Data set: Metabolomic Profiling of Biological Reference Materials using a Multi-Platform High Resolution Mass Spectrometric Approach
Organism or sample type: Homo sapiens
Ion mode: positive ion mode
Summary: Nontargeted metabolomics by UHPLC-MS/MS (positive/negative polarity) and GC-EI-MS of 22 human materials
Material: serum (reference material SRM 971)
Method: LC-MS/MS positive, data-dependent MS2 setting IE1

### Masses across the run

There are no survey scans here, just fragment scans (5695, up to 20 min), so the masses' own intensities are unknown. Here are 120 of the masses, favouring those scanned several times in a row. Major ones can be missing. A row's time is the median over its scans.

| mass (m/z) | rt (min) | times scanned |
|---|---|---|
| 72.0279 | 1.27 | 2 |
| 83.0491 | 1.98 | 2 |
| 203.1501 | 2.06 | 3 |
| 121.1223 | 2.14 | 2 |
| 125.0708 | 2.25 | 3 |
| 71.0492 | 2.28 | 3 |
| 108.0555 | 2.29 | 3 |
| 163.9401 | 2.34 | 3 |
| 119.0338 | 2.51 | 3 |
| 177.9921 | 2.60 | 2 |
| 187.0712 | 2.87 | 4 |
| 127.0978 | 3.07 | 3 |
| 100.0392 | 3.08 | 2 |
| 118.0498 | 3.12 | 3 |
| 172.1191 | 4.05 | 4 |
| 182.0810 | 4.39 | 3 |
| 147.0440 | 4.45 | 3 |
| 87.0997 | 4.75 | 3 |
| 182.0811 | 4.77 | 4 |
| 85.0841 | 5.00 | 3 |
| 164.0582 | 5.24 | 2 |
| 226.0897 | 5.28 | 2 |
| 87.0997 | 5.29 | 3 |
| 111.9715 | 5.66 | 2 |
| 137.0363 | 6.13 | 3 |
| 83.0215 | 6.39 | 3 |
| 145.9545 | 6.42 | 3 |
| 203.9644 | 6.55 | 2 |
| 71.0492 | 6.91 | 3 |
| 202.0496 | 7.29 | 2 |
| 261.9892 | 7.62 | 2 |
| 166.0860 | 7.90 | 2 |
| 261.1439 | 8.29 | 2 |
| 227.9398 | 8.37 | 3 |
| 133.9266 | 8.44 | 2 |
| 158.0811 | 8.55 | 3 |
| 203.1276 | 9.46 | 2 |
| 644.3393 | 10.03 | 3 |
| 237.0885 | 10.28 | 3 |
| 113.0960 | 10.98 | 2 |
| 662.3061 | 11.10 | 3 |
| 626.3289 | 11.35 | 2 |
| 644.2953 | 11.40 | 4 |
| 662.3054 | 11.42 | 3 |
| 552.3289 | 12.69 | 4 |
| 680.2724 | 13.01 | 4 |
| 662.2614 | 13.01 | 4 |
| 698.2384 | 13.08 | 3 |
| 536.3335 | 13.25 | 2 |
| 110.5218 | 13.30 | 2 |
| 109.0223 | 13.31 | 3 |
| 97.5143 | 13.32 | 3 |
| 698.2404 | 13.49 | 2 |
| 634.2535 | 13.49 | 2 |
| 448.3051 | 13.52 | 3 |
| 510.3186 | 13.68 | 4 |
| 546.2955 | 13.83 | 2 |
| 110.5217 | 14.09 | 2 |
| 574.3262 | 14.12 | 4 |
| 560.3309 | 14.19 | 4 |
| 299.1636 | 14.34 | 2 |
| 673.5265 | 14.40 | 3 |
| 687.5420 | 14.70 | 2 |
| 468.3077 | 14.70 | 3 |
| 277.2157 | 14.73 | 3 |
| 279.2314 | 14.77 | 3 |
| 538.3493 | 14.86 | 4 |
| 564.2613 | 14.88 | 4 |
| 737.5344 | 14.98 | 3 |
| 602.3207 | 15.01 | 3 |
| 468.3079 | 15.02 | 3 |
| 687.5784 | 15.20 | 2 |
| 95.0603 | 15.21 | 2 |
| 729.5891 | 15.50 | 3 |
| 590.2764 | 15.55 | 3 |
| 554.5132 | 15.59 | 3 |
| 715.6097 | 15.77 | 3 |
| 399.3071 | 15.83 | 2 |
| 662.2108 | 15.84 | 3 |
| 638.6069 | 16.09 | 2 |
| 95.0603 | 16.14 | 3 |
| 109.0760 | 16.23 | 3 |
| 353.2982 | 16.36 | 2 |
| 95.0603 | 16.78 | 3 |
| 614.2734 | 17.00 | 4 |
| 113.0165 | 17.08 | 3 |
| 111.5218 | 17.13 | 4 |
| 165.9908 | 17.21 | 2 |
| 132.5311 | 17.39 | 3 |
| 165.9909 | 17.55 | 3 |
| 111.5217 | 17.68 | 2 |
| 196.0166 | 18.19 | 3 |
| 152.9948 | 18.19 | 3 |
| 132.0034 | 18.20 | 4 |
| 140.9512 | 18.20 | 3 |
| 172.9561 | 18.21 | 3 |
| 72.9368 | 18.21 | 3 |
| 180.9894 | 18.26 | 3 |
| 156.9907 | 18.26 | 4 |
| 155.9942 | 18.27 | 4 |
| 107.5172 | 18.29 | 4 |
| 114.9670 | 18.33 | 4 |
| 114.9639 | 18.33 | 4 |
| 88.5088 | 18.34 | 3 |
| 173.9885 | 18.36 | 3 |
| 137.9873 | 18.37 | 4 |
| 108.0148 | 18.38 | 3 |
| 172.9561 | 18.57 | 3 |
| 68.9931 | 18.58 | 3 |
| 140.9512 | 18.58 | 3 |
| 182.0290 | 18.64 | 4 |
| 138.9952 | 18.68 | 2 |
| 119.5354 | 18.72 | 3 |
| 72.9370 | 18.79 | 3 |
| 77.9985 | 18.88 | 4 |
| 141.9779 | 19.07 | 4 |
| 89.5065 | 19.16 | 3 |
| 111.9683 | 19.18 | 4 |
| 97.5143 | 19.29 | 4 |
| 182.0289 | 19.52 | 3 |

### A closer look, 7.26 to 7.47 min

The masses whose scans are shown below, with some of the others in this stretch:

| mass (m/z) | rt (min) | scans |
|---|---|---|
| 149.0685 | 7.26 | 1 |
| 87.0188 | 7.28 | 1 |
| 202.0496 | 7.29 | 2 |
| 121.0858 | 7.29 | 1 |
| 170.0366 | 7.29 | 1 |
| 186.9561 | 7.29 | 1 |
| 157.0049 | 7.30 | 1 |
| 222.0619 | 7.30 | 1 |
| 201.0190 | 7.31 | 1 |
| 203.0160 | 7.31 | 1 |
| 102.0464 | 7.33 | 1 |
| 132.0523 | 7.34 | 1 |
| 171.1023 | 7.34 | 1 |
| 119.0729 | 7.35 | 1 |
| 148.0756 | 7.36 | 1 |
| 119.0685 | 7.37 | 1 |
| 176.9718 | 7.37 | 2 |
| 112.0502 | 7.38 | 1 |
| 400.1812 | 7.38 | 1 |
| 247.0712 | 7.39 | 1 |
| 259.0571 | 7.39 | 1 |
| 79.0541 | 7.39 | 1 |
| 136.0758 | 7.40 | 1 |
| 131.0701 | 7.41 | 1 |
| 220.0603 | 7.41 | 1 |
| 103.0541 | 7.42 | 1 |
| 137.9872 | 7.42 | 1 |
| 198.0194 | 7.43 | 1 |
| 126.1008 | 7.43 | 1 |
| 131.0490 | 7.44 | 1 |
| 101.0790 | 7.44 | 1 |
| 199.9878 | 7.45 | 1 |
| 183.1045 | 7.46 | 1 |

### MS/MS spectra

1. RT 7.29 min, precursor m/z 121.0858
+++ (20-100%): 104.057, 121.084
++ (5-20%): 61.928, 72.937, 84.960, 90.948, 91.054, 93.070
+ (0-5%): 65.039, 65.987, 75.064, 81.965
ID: No annotation.

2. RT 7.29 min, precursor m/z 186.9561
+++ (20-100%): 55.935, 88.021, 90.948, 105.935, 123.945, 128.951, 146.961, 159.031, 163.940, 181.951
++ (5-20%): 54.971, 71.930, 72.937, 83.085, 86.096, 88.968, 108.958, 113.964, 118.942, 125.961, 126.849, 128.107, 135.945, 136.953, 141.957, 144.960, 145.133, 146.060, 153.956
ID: Reads as inorganic or metal-containing ion.

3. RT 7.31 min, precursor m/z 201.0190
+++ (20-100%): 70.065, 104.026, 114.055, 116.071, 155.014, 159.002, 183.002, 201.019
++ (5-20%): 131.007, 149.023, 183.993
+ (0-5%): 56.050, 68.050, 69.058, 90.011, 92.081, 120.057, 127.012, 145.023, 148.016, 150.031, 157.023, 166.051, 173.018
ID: Ion C5H11Cl2N2O2+, likely [M+H]+ of C5H10Cl2N2O2; structure open. Class: Carboxylic acids and derivatives.
Ranked candidates for C5H10Cl2N2O2 [M+H]+: 2-amino-5-(dichloroamino)pentanoic acid, NC(CCCN(Cl)Cl)C(=O)O: 49% | O=C(O)C(CCCNCl)NCl (in silico): 6% | not listed: 45%
Peaks: m/z 201.019 precursor | m/z 183.993 C5H8Cl2NO2+ (NH3 lost) | m/z 155.014 C4H9Cl2N2+ (CH2O2 lost) | m/z 150.031 C5H9ClNO2+ (H2ClN lost) | m/z 116.071 C5H10NO2+ (HCl2N lost) | m/z 104.026 C4H7ClN+ (CH4ClNO2 lost) | m/z 70.065 C4H8N+

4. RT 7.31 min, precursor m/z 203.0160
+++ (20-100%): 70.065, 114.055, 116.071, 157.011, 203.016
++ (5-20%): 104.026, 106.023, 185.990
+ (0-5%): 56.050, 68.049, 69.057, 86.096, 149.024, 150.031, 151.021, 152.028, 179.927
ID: Ion C5H11Cl2N2O2+, likely [M+H]+ of C5H10Cl2N2O2; structure open. Class: Carboxylic acids and derivatives. What was isolated is the M+2 isotope of that ion.

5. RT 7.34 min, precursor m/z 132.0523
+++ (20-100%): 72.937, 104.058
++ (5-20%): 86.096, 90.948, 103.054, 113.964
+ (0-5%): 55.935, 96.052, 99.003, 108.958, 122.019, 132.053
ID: The ion is C9H7O+. What was isolated is the M+1 isotope of that ion.

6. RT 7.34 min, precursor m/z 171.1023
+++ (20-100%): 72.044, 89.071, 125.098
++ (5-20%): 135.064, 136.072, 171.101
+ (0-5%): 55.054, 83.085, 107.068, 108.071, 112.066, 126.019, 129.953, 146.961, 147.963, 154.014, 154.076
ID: Mass differences fit CH2O2 to 125.098.

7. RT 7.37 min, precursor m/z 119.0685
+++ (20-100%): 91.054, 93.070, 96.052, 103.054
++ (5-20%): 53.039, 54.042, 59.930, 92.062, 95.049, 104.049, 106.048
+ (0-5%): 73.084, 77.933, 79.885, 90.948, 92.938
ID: Best ion formula, uncertain: C8H8N+. What was isolated is the M+1 isotope of that ion.

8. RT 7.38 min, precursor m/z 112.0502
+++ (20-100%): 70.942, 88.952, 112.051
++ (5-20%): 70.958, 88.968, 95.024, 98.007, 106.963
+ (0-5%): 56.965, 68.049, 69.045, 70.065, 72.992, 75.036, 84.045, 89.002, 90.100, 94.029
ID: Ion C4H6N3O+, likely [M+H]+ of C4H5N3O; structure open.

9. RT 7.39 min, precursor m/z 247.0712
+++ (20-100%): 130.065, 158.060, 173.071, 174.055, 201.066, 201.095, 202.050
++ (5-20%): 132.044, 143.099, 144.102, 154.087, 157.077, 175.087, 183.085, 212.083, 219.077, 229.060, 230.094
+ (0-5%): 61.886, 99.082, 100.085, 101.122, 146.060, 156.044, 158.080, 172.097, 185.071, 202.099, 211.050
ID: Ion C12H11N2O4+, likely [M+H]+ of C12H10N2O4; structure open.
Ranked candidates for C12H10N2O4 [M+H]+: O=C1NC2(C(=O)O)CCC(=O)N2c2ccccc21: 15% | not listed: 85%
Peaks: m/z 219.077 C11H11N2O3+ (CO lost) | m/z 202.050 C11H8NO3+ (CH3NO lost) | m/z 201.066 C11H9N2O2+ (CH2O2 lost) | m/z 185.071 C11H9N2O+ (CH2O3 lost) | m/z 175.087 C10H11N2O+ (C2O3 lost) | m/z 174.055 C10H8NO2+ (C2H3NO2 lost) | m/z 173.071 C10H9N2O+ (C2H2O3 lost) | m/z 158.060 C10H8NO+ (C2H3NO3 lost) | m/z 157.077 C10H9N2+ (C2H2O4 lost) | m/z 156.044 C10H6NO+ (C2H5NO3 lost) | m/z 132.044 C8H6NO+ | m/z 130.065 C9H8N+

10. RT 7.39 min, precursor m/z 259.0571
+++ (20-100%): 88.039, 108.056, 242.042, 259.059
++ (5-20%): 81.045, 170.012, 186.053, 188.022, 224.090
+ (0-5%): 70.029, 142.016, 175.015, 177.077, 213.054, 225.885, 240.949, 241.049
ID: By mass alone: 108.056 C5H6N3+, 88.039 C3H6NO2+, 81.045 C4H5N2+. Candidate ion formulas, none certain: C10H7N6O3+ 0.25.

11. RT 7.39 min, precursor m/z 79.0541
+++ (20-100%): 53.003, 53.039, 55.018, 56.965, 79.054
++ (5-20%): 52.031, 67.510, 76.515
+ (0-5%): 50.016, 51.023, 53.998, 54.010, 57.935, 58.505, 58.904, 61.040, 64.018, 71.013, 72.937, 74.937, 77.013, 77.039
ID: The ion is C6H7+.

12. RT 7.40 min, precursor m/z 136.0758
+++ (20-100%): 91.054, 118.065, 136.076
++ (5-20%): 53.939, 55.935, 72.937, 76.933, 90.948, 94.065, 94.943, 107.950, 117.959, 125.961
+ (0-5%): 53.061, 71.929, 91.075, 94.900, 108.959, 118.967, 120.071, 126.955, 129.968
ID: The ion is C8H10NO+. This scan alone may not settle the call.
Peaks: m/z 136.076 precursor | m/z 118.065 C8H8N+ (H2O lost) | m/z 94.065 C6H8N+ (C2H2O lost) | m/z 91.054 C7H7+ (CH3NO lost)

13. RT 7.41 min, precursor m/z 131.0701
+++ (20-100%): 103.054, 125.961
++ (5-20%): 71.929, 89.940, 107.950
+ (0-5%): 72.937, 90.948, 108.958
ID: Reads as inorganic or metal-containing ion.

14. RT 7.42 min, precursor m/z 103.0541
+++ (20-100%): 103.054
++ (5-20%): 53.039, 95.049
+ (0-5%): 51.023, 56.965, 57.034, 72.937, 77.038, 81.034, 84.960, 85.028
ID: The ion is C8H7+. Possibly formed in the source.

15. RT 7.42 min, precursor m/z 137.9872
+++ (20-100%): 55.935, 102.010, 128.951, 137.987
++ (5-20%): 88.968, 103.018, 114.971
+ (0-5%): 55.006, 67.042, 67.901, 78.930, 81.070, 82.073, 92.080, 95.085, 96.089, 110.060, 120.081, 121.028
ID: Reads as iron adduct ion (FeC4H6N2+).

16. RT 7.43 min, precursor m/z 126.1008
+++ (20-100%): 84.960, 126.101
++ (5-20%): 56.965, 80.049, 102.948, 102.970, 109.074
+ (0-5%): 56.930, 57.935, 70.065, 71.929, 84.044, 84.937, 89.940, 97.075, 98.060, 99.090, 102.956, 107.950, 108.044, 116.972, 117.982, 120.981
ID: Mass differences fit NH3 to 109.074, HCN to 99.090. By mass alone: 80.049 C5H6N+.

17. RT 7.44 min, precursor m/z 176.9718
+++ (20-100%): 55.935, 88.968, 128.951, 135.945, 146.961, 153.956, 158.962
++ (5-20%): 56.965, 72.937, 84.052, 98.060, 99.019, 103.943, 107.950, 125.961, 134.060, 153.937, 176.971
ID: Reads as inorganic or metal-containing ion.

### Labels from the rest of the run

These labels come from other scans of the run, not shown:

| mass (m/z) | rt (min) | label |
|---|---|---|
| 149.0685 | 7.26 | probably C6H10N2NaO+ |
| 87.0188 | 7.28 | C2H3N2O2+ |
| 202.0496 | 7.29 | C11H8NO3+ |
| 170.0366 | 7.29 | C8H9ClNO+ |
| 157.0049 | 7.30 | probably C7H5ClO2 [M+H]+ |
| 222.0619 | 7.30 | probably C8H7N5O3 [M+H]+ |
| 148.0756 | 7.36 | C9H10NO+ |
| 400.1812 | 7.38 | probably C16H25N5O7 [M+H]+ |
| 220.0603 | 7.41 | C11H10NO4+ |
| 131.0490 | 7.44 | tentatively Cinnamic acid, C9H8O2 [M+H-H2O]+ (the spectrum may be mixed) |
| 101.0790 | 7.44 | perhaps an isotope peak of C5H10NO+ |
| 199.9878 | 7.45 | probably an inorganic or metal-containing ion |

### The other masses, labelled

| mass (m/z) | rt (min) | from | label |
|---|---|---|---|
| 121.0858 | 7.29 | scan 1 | unknown |
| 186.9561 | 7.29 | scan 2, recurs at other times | probably an inorganic or metal-containing ion (perhaps background, or a peak's tail) |
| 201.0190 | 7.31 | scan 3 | probably C5H10Cl2N2O2 [M+H]+ |
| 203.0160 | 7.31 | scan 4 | perhaps an isotope peak of C5H11Cl2N2O2+ |
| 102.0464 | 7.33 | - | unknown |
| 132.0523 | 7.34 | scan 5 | perhaps an isotope peak of C9H7O+ |
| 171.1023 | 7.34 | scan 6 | unknown |
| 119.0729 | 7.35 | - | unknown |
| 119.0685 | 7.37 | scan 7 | perhaps an isotope peak of C8H8N+ |
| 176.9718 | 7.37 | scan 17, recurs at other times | probably an inorganic or metal-containing ion (perhaps background, or a peak's tail) |
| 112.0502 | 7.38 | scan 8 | probably C4H5N3O [M+H]+ |
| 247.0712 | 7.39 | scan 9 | probably C12H10N2O4 [M+H]+ |
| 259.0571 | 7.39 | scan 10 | unknown |
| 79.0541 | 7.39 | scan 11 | probably C6H7+ |
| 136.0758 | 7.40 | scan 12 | probably C8H10NO+ |
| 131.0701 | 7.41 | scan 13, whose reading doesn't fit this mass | unknown |
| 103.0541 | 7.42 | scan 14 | probably C8H7+ |
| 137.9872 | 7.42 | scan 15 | probably an iron adduct ion |
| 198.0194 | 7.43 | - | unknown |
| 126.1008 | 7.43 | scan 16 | unknown |
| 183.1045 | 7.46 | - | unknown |